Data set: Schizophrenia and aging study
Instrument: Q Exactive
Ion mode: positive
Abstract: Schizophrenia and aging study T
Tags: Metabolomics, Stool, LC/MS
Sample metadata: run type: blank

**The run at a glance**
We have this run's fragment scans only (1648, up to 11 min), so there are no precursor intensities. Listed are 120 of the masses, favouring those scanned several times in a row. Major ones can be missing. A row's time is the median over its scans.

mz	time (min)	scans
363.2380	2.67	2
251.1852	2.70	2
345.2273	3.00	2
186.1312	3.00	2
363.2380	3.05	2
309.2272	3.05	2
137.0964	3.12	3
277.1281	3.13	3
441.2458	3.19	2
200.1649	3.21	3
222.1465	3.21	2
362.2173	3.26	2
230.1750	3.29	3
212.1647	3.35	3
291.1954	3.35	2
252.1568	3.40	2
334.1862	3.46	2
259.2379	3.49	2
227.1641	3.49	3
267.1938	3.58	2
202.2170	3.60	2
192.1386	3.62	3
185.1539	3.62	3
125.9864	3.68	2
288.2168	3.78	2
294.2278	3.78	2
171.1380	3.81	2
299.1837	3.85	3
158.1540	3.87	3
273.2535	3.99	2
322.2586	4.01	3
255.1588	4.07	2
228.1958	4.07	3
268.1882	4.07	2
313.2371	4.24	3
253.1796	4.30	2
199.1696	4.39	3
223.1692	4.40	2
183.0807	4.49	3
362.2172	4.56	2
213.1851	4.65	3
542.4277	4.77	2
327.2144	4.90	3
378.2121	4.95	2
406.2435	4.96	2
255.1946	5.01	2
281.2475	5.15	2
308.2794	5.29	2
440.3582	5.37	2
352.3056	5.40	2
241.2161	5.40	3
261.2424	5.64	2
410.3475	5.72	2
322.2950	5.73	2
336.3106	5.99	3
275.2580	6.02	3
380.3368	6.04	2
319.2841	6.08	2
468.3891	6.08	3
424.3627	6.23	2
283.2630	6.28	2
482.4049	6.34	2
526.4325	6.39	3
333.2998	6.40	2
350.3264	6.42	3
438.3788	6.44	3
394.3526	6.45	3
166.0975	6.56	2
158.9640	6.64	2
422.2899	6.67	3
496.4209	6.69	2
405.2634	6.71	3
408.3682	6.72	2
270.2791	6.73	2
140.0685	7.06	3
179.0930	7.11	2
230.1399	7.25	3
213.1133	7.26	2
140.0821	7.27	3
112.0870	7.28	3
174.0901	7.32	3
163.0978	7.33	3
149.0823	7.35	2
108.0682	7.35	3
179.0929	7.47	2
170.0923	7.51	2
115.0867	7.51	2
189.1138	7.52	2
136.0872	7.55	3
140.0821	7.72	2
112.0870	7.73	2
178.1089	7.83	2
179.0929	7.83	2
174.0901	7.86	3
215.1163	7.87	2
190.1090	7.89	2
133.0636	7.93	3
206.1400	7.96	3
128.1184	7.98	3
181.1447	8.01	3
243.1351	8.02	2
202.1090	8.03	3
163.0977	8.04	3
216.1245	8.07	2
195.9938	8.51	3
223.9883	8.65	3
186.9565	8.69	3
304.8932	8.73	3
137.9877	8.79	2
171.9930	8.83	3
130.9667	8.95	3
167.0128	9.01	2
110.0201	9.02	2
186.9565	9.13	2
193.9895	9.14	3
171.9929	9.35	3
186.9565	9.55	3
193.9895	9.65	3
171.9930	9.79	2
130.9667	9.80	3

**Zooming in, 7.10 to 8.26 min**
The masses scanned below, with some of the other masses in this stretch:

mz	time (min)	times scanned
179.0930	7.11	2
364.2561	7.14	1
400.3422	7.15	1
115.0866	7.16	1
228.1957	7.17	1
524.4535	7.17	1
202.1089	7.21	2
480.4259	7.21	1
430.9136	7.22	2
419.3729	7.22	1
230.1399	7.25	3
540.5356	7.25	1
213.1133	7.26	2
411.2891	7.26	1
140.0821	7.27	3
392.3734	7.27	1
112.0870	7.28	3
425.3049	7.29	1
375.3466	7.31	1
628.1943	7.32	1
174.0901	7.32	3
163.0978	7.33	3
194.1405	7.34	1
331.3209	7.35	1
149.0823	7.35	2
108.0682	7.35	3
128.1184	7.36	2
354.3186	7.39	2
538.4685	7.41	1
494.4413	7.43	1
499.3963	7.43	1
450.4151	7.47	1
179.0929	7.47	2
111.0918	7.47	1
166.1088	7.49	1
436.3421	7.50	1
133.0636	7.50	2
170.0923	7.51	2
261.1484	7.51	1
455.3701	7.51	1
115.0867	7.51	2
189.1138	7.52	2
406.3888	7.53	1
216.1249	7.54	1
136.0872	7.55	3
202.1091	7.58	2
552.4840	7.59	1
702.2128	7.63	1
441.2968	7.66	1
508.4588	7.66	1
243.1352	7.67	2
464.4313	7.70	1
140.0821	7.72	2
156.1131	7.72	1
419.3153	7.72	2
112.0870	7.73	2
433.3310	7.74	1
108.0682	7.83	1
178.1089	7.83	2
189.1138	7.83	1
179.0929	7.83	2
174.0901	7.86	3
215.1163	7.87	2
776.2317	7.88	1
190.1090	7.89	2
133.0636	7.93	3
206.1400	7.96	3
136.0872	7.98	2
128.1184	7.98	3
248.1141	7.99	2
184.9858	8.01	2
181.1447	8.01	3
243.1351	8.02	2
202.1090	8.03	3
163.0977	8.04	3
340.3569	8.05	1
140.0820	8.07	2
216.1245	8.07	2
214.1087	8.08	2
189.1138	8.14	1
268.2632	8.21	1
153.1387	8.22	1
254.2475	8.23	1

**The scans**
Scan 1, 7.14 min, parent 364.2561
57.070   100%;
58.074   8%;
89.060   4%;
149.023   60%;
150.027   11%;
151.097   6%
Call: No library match. Formula: undetermined. Small ions: 151.097 C6H15O4+, 57.070 C4H9+.

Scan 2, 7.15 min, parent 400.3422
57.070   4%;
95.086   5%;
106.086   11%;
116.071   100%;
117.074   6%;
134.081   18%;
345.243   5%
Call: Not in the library, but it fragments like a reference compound (CCCCCCCCCCCCCCCCCC(=O)NC(C(=O)O)C(C)C) offset by +15.9949 = +O. (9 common, 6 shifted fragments) So [M+H]+ of C23H45NO4. The scaffold is a hypothesis.
Peak formulas, by exact mass:
- 57.070 C4H9+
- 95.086 C7H11+
- 116.071 C5H10NO2+
- 134.081 C5H12NO3+

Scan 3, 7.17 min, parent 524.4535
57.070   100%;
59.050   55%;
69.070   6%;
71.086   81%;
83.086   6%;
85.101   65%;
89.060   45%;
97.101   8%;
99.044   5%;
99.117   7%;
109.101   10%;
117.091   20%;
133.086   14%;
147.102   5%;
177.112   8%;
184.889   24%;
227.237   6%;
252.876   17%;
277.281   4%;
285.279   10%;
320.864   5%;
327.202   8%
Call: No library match. Formula: undetermined. Small ions: 133.086 C6H13O3+, 117.091 C6H13O2+, 109.101 C8H13+, 99.117 C7H15+, 97.101 C7H13+, 89.060 C4H9O2+, 85.101 C6H13+, 83.086 C6H11+, 71.086 C5H11+, 69.070 C5H9+, 59.050 C3H7O+, 57.070 C4H9+.

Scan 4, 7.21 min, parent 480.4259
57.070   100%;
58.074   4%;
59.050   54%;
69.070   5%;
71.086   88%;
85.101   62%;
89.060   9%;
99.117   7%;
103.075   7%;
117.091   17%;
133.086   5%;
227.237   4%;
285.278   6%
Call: Tentatively CCCCCCCCCCCCCOCC(C)OCC(C)OCC(C)OCCOCCO or a related isomer (C26H54O6, [M+NH4]+). Confidence 0.51.
Peak formulas, by exact mass:
- 57.070 C4H9+
- 59.050 C3H7O+
- 69.070 C5H9+
- 71.086 C5H11+
- 85.101 C6H13+
- 99.117 C7H15+
- 103.075 C5H11O2+
- 117.091 C6H13O2+
- 227.237 C15H31O+
Possible structures for C26H54O6 [M+NH4]+ (probability):
- CCCCCCCCCCCCCOCC(C)OCC(C)OCC(C)OCCOCCO (0.35)
- CCCCCCCCCCCCCCOCC(C)OCC(C)OCCOCCOCCO (0.05)
- none of these (0.60)

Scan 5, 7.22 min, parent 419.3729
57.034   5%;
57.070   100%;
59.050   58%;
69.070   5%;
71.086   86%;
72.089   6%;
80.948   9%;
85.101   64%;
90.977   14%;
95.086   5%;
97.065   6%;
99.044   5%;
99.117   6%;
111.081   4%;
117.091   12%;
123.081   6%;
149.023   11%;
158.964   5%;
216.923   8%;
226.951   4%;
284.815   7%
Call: Tentatively CCCCCCCCCCCCOCC(C)OCC(C)OCC(C)OCC(C)O or a related isomer (C24H50O5, [M+H]+). Confidence 0.54. Class: Organooxygen compounds.
Peak formulas, by exact mass:
- 57.034 C3H5O+
- 57.070 C4H9+
- 59.050 C3H7O+
- 69.070 C5H9+
- 71.086 C5H11+
- 85.101 C6H13+
- 95.086 C7H11+
- 97.065 C6H9O+
- 99.044 C5H7O2+
- 99.117 C7H15+
- 111.081 C7H11O+
- 117.091 C6H13O2+
- 123.081 C8H11O+

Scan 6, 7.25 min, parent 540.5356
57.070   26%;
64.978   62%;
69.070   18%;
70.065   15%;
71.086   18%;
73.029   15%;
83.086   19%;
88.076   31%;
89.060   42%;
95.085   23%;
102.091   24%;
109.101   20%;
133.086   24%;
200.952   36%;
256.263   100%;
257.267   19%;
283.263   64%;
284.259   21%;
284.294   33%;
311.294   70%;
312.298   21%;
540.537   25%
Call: Best ion formula, uncertain: C34H70NO3+. A better scan would help confirm this. Confidence 0.67.
Peak formulas, by exact mass:
- 57.070 C4H9+
- 69.070 C5H9+
- 71.086 C5H11+
- 73.029 C3H5O2+
- 83.086 C6H11+
- 95.085 C7H11+
- 109.101 C8H13+
- 256.263 C16H34NO+
- 283.263 C18H35O2+
- 284.259 C17H34NO2+
- 284.294 C18H38NO+
- 311.294 C20H39O2+
- 540.537 precursor

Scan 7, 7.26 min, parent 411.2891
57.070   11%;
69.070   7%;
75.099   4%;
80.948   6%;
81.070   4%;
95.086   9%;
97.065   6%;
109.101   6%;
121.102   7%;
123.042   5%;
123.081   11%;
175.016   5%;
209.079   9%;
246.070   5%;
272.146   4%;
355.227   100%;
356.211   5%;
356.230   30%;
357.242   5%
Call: Best ion formula, uncertain: C27H39O3+. Confidence 0.70.
Peak formulas, by exact mass:
- 57.070 C4H9+
- 69.070 C5H9+
- 81.070 C6H9+
- 95.086 C7H11+
- 97.065 C6H9O+
- 109.101 C8H13+
- 121.102 C9H13+
- 123.081 C8H11O+
- 355.227 C23H31O3+ (loss of C4H8)

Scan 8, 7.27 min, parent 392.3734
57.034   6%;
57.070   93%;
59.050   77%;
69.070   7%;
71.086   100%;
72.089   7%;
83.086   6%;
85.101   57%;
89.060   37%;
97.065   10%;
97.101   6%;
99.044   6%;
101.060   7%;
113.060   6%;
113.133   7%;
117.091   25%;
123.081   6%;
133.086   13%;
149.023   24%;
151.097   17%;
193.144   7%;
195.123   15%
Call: C22H50NO4+; most likely C22H46O4 as [M+NH4]+. No structure assigned. Confidence 0.92. Class: Organooxygen compounds.
Peak formulas, by exact mass:
- 57.034 C3H5O+
- 57.070 C4H9+
- 59.050 C3H7O+
- 69.070 C5H9+
- 71.086 C5H11+
- 83.086 C6H11+
- 85.101 C6H13+
- 97.065 C6H9O+
- 97.101 C7H13+
- 99.044 C5H7O2+
- 101.060 C5H9O2+
- 113.060 C6H9O2+
- 113.133 C8H17+
- 117.091 C6H13O2+
- 123.081 C8H11O+
- 151.097 C6H15O4+
- 193.144 C9H21O4+
Possible structures for C22H46O4 [M+NH4]+ (probability):
- CCCCCCCCCCCCCOCC(C)OCC(C)OCC(C)O (in silico) (0.10)
- none of these (0.90)

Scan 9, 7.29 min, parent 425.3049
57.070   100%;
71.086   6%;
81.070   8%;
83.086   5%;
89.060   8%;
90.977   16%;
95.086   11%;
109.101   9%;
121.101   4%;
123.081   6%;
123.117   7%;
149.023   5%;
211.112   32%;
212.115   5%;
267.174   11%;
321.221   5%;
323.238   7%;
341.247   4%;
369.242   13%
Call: C28H41O3+; most likely C28H40O3 as [M+H]+. No structure assigned. Confidence 0.80.
Peak formulas, by exact mass:
- 57.070 C4H9+
- 71.086 C5H11+
- 81.070 C6H9+
- 83.086 C6H11+
- 95.086 C7H11+
- 109.101 C8H13+
- 121.101 C9H13+
- 123.081 C8H11O+
- 123.117 C9H15+
- 149.023 C8H5O3+
- 211.112 C15H15O+
- 267.174 C19H23O+
- 321.221 C23H29O+
- 323.238 C23H31O+
- 369.242 C24H33O3+ (loss of C4H8)

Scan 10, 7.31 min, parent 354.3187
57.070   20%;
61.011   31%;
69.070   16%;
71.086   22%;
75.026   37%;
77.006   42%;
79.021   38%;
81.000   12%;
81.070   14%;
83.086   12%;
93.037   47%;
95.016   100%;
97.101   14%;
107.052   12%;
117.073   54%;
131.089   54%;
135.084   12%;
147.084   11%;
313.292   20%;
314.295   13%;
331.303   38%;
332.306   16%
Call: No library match. Formula: undetermined. Small ions: 97.101 C7H13+, 83.086 C6H11+, 81.070 C6H9+, 71.086 C5H11+, 69.070 C5H9+, 57.070 C4H9+.

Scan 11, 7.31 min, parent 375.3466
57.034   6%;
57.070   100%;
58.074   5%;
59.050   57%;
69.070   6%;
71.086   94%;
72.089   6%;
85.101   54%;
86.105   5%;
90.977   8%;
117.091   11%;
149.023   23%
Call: Elutes with scan 8, and the two masses fit one molecule, C22H46O4, as [M+NH4]+ there and [M+H]+ here. So this ion is probably C22H47O4+.
Peak formulas, by exact mass:
- 57.034 C3H5O+
- 57.070 C4H9+
- 59.050 C3H7O+
- 69.070 C5H9+
- 71.086 C5H11+
- 85.101 C6H13+
- 117.091 C6H13O2+
Possible structures for C22H46O4 [M+H]+ (probability):
- 2-[2-[2-(11-methyldodecoxy)propoxy]propoxy]propan-1-ol, CC(C)CCCCCCCCCCOC(C)COC(C)COC(C)CO (0.09)
- CCCCCCCCCCCCCOCC(C)OCC(C)OCC(C)O (in silico) (0.07)
- none of these (0.84)

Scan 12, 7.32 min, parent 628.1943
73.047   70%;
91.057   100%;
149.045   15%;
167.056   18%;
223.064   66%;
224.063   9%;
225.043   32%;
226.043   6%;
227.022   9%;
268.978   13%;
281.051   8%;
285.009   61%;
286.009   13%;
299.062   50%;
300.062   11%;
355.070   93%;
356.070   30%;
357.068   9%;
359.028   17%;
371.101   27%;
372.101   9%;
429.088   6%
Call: Likely siloxane background ion. Confidence 0.95.

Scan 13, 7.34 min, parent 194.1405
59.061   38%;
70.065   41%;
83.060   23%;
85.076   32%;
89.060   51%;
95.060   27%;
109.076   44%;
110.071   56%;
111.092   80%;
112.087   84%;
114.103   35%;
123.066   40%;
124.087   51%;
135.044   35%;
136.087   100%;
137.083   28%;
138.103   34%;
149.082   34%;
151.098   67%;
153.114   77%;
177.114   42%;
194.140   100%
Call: Ion formula C9H16N5+; adduct and structure open. Confidence 0.99.
Peak formulas, by exact mass:
- 59.061 C2H7N2+
- 70.065 C4H8N+
- 83.060 C4H7N2+
- 85.076 C4H9N2+
- 95.060 C5H7N2+ (loss of C4H9N3)
- 109.076 C6H9N2+ (loss of C3H7N3)
- 110.071 C5H8N3+ (loss of C4H8N2)
- 111.092 C6H11N2+ (loss of C3H5N3)
- 112.087 C5H10N3+ (loss of C4H6N2)
- 114.103 C5H12N3+ (loss of C4H4N2)
- 123.066 C5H7N4+ (loss of C4H9N)
- 124.087 C6H10N3+ (loss of C3H6N2)
- 136.087 C7H10N3+ (loss of C2H6N2)
- 137.083 C6H9N4+ (loss of C3H7N)
- 138.103 C7H12N3+ (loss of C2H4N2)
- 149.082 C7H9N4+ (loss of C2H7N)
- 151.098 C7H11N4+ (loss of C2H5N)
- 153.114 C7H13N4+ (loss of C2H3N)
- 194.140 precursor

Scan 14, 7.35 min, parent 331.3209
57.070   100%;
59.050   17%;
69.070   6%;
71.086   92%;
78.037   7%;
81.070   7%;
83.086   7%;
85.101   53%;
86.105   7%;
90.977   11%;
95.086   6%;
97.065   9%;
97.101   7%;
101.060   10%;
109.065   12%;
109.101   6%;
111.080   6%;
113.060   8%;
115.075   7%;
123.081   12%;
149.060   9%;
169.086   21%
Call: C20H43O3+; most likely C20H42O3 as [M+H]+. No structure assigned. Confidence 0.91.
Peak formulas, by exact mass:
- 57.070 C4H9+
- 59.050 C3H7O+
- 69.070 C5H9+
- 71.086 C5H11+
- 81.070 C6H9+
- 83.086 C6H11+
- 85.101 C6H13+
- 95.086 C7H11+
- 97.065 C6H9O+
- 97.101 C7H13+
- 101.060 C5H9O2+
- 109.101 C8H13+
- 111.080 C7H11O+
- 115.075 C6H11O2+

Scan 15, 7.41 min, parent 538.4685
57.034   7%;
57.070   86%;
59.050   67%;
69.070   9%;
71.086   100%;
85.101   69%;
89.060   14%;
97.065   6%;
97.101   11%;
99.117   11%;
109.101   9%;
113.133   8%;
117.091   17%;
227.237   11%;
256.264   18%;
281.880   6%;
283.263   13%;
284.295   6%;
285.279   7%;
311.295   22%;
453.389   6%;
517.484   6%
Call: C29H64NO7+; most likely C29H60O7 as [M+NH4]+. No structure assigned. Confidence 0.88. Class: Organooxygen compounds.
Peak formulas, by exact mass:
- 57.034 C3H5O+
- 57.070 C4H9+
- 59.050 C3H7O+
- 69.070 C5H9+
- 71.086 C5H11+
- 85.101 C6H13+
- 97.065 C6H9O+
- 97.101 C7H13+
- 99.117 C7H15+
- 109.101 C8H13+
- 113.133 C8H17+
- 117.091 C6H13O2+
- 227.237 C15H31O+
- 256.264 C16H34NO+
- 283.263 C18H35O2+
- 284.295 C18H38NO+
- 285.279 C18H37O2+
Possible structures for C29H60O7 [M+NH4]+ (probability):
- CCCCCCCCCCCCCOCC(C)OCC(C)OCC(C)OCC(C)OCCOCCO (0.25)
- CCCCCCCCCCCCCCOCC(C)OCC(C)OCC(C)OCCOCCOCCO (0.04)
- CCCCCCCCCCCCCCCOCC(C)OCC(C)OCCOCCOCCOCCO (0.03)
- none of these (0.68)

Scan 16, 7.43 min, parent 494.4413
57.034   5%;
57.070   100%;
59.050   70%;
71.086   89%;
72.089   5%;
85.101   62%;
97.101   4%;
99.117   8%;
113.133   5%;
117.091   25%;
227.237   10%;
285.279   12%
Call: C27H60NO6+; most likely C27H56O6 as [M+NH4]+. No structure assigned. Confidence 0.99. Class: Organooxygen compounds.
Peak formulas, by exact mass:
- 57.034 C3H5O+
- 57.070 C4H9+
- 59.050 C3H7O+
- 71.086 C5H11+
- 85.101 C6H13+
- 97.101 C7H13+
- 99.117 C7H15+
- 113.133 C8H17+
- 117.091 C6H13O2+
- 227.237 C15H31O+
Possible structures for C27H56O6 [M+NH4]+ (probability):
- CCCCCCCCCCCCOCC(C)OCC(C)OCC(C)OCC(C)OCC(C)O (in silico) (0.19)
- CCCCCCCCCCCCOC(C)COC(C)COC(C)COC(C)COC(C)CO (0.12)
- none of these (0.69)

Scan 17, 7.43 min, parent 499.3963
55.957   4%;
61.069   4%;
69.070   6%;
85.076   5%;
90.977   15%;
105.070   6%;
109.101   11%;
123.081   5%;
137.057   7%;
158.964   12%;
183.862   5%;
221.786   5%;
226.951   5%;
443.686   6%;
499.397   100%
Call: Elutes with scan 16, and the two masses fit one molecule, C27H56O6, as [M+NH4]+ there and [M+Na]+ here. So this ion is probably C27H56NaO6+.

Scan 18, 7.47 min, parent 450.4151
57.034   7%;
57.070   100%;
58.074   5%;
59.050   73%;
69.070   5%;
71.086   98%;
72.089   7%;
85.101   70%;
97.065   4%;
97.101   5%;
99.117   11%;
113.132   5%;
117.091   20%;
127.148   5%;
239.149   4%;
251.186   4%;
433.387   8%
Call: C25H56NO5+; most likely C25H52O5 as [M+NH4]+. No structure assigned. Confidence 0.92.
Peak formulas, by exact mass:
- 57.034 C3H5O+
- 57.070 C4H9+
- 59.050 C3H7O+
- 69.070 C5H9+
- 71.086 C5H11+
- 85.101 C6H13+
- 97.065 C6H9O+
- 97.101 C7H13+
- 99.117 C7H15+
- 113.132 C8H17+
- 117.091 C6H13O2+
- 127.148 C9H19+
- 251.186 C12H27O5+
Possible structures for C25H52O5 [M+NH4]+ (probability):
- CCCCCCCCCCCCCOCC(C)OCC(C)OCC(C)OCC(C)O (in silico) (0.19)
- none of these (0.81)

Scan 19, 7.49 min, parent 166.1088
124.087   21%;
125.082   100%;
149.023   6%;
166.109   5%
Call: Ion formula C7H12N5+; adduct and structure open. Confidence 1.00.
Peak formulas, by exact mass:
- 124.087 C6H10N3+ (loss of CH2N2)
- 125.082 C5H9N4+ (loss of C2H3N)
- 166.109 precursor

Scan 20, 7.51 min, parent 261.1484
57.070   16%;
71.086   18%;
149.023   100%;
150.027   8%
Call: [M+H-H2O]+ of C16H22O4; best candidate, uncertain: MEHP, CCCCC(CC)COC(=O)c1ccccc1C(=O)O. Confidence 0.65.
Peak formulas, by exact mass:
- 57.070 C4H9+
- 71.086 C5H11+
- 149.023 C8H5O3+
Possible structures for C16H22O4 [M+H-H2O]+ (probability):
- MEHP, CCCCC(CC)COC(=O)c1ccccc1C(=O)O (0.65)
- Octyl hydrogen phthalate, CCCCCCCCOC(=O)c1ccccc1C(=O)O (0.09)
- none of these (0.26)

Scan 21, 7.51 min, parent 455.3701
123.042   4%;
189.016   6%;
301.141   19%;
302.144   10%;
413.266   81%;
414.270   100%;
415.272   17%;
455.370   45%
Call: Comes out with scan 18, and the two masses fit one molecule, C25H52O5, as [M+NH4]+ there and [M+Na]+ here. That would make the ion C25H52NaO5+.

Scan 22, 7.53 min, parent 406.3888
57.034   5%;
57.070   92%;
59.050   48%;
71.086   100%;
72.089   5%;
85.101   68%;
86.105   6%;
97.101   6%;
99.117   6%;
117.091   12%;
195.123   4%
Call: C23H52NO4+; most likely C23H48O4 as [M+NH4]+. No structure assigned. Confidence 0.96.
Peak formulas, by exact mass:
- 57.034 C3H5O+
- 57.070 C4H9+
- 59.050 C3H7O+
- 71.086 C5H11+
- 85.101 C6H13+
- 97.101 C7H13+
- 99.117 C7H15+
- 117.091 C6H13O2+
Possible structures for C23H48O4 [M+NH4]+ (probability):
- CCCCCCCCCCCCCCOCC(C)OCC(C)OCC(C)O (0.48)
- 2-[2-(2-tetradecoxypropoxy)propoxy]propan-1-ol, CCCCCCCCCCCCCCOC(C)COC(C)COC(C)CO (0.04)
- none of these (0.48)

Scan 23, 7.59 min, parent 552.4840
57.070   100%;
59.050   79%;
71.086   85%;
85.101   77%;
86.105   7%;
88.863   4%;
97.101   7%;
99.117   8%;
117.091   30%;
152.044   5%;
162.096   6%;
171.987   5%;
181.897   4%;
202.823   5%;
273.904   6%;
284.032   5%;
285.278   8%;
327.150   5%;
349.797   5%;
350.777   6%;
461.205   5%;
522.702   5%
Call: C30H66NO7+; most likely C30H62O7 as [M+NH4]+. No structure assigned. Confidence 0.78. Class: Organooxygen compounds.
Peak formulas, by exact mass:
- 57.070 C4H9+
- 59.050 C3H7O+
- 71.086 C5H11+
- 85.101 C6H13+
- 97.101 C7H13+
- 99.117 C7H15+
- 117.091 C6H13O2+
- 285.278 C18H37O2+
Possible structures for C30H62O7 [M+NH4]+ (probability):
- CCCCCCCCCCCCOCC(C)OCC(C)OCC(C)OCC(C)OCC(C)OCC(C)O (0.38)
- CCCCCCCCCCCCCCCOCC(C)OCC(C)OCC(C)OCCOCCOCCO (0.05)
- none of these (0.57)

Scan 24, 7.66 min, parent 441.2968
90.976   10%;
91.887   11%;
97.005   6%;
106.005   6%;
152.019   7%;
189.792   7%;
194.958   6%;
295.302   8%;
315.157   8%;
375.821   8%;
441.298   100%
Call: Best ion formula, uncertain: C26H42NaO4+. A better scan would help confirm this.

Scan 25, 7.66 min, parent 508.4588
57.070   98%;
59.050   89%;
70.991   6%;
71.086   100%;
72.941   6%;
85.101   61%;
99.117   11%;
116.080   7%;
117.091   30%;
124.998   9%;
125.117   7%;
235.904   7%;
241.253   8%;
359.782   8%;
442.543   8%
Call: C28H62NO6+; most likely C28H58O6 as [M+NH4]+. No structure assigned. Confidence 0.89.
Peak formulas, by exact mass:
- 57.070 C4H9+
- 59.050 C3H7O+
- 71.086 C5H11+
- 85.101 C6H13+
- 99.117 C7H15+
- 117.091 C6H13O2+
- 241.253 C16H33O+
Possible structures for C28H58O6 [M+NH4]+ (probability):
- CCCCCCCCCCCCCOCC(C)OCC(C)OCC(C)OCC(C)OCC(C)O (in silico) (0.09)
- CCCCCCCCCCCCCCCCOCC(C)OCC(C)OCCOCCOCCO (in silico) (0.04)
- none of these (0.87)

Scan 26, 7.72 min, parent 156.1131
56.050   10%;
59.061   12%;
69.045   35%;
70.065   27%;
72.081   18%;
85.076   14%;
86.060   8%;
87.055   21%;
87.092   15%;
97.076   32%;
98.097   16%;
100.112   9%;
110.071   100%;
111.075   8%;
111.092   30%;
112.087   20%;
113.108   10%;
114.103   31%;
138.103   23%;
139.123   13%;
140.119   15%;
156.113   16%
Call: C7H14N3O+; most likely C7H13N3O as [M+H]+. No structure assigned. Confidence 0.84.
Peak formulas, by exact mass:
- 56.050 C3H6N+
- 59.061 C2H7N2+ (loss of C5H7NO)
- 69.045 C3H5N2+ (loss of C4H9NO)
- 70.065 C4H8N+ (loss of C3H6N2O)
- 72.081 C4H10N+ (loss of C3H4N2O)
- 85.076 C4H9N2+ (loss of C3H5NO)
- 86.060 C4H8NO+ (loss of C3H6N2)
- 87.055 C3H7N2O+ (loss of C4H7N)
- 87.092 C4H11N2+ (loss of C3H3NO)
- 97.076 C5H9N2+ (loss of C2H5NO)
- 98.097 C6H12N+ (loss of CH2N2O)
- 100.112 C6H14N+ (loss of CN2O)
- 110.071 C5H8N3+ (loss of C2H6O)
- 111.092 C6H11N2+ (loss of CH3NO)
- 112.087 C5H10N3+ (loss of C2H4O)
- 113.108 C6H13N2+ (loss of HNCO)
- 114.103 C5H12N3+ (loss of C2H2O)
- 138.103 C7H12N3+ (loss of H2O)
- 156.113 precursor

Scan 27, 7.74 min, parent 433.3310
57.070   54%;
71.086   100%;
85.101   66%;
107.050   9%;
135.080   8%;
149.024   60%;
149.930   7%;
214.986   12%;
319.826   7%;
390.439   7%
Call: C27H45O4+; most likely C27H44O4 as [M+H]+. No structure assigned. Confidence 0.91. Class: Benzene and substituted derivatives.
Peak formulas, by exact mass:
- 57.070 C4H9+
- 71.086 C5H11+
- 85.101 C6H13+
- 135.080 C9H11O+
- 149.024 C8H5O3+
Possible structures for C27H44O4 [M+H]+ (probability):
- CC(C)CCCCCCCOC(=O)c1ccccc1C(=O)OCCCCCCC(C)C (0.14)
- 2-O-decyl 1-O-nonyl benzene-1,2-dicarboxylate, CCCCCCCCCCOC(=O)c1ccccc1C(=O)OCCCCCCCCC (0.09)
- none of these (0.77)

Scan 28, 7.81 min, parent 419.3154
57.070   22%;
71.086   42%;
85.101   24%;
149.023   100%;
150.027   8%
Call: Formula only (level 4): C26H42O4, [M+H]+.
Peak formulas, by exact mass:
- 57.070 C4H9+
- 71.086 C5H11+
- 85.101 C6H13+
- 149.023 C8H5O3+

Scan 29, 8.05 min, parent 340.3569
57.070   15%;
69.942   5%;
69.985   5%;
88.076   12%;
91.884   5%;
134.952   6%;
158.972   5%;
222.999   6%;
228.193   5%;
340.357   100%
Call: Best ion formula, uncertain: C22H46NO+.

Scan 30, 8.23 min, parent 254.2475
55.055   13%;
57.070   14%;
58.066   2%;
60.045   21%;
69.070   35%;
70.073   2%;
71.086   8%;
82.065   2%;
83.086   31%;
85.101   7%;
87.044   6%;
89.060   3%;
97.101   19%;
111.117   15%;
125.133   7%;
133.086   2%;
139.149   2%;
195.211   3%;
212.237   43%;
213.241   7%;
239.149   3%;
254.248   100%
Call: C16H32NO+; most likely C16H31NO as [M+H]+. No structure assigned. Confidence 0.81.
Peak formulas, by exact mass:
- 55.055 C4H7+
- 57.070 C4H9+
- 58.066 C3H8N+
- 60.045 C2H6NO+
- 69.070 C5H9+
- 71.086 C5H11+
- 82.065 C5H8N+
- 83.086 C6H11+
- 85.101 C6H13+
- 97.101 C7H13+
- 111.117 C8H15+
- 125.133 C9H17+
- 139.149 C10H19+
- 195.211 C14H27+ (loss of C2H5NO)
- 212.237 C14H30N+ (loss of C2H2O)
- 254.248 precursor

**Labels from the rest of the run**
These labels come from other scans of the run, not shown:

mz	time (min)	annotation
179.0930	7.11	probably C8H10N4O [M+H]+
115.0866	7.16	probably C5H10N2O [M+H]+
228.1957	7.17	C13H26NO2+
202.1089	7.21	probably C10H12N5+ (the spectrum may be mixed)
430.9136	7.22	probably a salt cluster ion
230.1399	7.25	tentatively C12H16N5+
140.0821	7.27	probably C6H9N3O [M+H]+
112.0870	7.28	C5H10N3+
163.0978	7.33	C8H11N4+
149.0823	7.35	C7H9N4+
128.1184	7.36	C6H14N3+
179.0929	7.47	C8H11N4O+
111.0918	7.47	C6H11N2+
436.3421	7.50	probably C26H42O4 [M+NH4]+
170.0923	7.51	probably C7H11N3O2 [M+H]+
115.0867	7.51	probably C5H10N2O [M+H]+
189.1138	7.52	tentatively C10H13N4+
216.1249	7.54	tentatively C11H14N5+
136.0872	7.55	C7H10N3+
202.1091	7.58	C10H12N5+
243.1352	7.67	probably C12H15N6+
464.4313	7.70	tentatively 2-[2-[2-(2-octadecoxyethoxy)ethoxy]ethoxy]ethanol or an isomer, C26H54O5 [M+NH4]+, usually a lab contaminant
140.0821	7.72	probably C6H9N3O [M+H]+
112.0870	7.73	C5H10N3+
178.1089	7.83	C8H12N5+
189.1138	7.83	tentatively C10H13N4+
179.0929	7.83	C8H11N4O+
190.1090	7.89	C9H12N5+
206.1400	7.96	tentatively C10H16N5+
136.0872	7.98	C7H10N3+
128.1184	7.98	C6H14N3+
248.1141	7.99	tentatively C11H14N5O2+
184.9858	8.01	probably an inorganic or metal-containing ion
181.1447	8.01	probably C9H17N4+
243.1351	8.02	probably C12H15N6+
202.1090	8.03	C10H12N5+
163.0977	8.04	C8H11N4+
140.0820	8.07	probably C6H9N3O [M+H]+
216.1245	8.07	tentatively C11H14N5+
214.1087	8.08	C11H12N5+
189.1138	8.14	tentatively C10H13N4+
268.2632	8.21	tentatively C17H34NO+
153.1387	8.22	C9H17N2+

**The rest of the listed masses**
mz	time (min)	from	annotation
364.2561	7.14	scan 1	unlabelled
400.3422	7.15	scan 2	probably C23H45NO4 [M+H]+
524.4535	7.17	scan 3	unlabelled
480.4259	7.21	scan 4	tentatively CCCCCCCCCCCCCOCC(C)OCC(C)OCC(C)OCCOCCO or an isomer, C26H54O6 [M+NH4]+, usually a lab contaminant
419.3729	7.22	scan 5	tentatively CCCCCCCCCCCCOCC(C)OCC(C)OCC(C)OCC(C)O or an isomer, C24H50O5 [M+H]+, usually a lab contaminant
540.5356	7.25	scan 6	tentatively C34H70NO3+
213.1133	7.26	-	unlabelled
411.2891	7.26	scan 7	tentatively C27H39O3+
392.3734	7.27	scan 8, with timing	probably [M+NH4]+ of the molecule that gives 375.3466 (C22H46O4)
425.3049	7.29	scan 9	probably C28H40O3 [M+H]+
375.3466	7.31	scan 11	probably C22H46O4 [M+H]+
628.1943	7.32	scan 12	probably a siloxane background ion
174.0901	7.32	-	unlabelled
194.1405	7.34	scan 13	C9H16N5+
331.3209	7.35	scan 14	probably C20H42O3 [M+H]+
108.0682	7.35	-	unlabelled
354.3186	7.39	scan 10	unlabelled
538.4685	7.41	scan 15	probably C29H60O7 [M+NH4]+
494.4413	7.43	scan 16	probably C27H56O6 [M+NH4]+
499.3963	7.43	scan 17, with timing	probably [M+Na]+ of the molecule that gives 494.4413 (C27H56O6)
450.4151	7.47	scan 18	probably C25H52O5 [M+NH4]+
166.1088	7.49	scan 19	C7H12N5+
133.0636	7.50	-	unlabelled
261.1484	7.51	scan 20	tentatively MEHP, C16H22O4 [M+H-H2O]+, usually a lab contaminant
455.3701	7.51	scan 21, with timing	probably [M+Na]+ of the molecule that gives 450.4151 (C25H52O5)
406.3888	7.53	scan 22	probably C23H48O4 [M+NH4]+
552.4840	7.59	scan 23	probably C30H62O7 [M+NH4]+
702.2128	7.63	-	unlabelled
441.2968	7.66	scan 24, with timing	probably [M+Na]+ of the molecule that gives 419.3153 (C26H42O4)
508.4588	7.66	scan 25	probably C28H58O6 [M+NH4]+
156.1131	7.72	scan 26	probably C7H13N3O [M+H]+
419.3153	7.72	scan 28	probably C26H42O4 [M+H]+
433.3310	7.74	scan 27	probably C27H44O4 [M+H]+
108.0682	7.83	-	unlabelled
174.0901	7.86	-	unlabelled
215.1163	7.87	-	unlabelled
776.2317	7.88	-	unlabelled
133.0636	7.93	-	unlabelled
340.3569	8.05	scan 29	tentatively C22H46NO+
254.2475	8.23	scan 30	probably C16H31NO [M+H]+

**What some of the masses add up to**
- At 7.31 min, 2 masses probably come from one molecule, C22H46O4: 375.3466 [M+H]+ and 392.3734 [M+NH4]+.
- At 7.43 min, 2 masses probably come from one molecule, C27H56O6: 494.4413 [M+NH4]+ and 499.3963 [M+Na]+.
- At 7.47 min, 2 masses probably come from one molecule, C25H52O5: 450.4151 [M+NH4]+ and 455.3701 [M+Na]+.
- At 7.72 min, 2 masses probably come from one molecule, C26H42O4: 419.3153 [M+H]+ and 441.2968 [M+Na]+.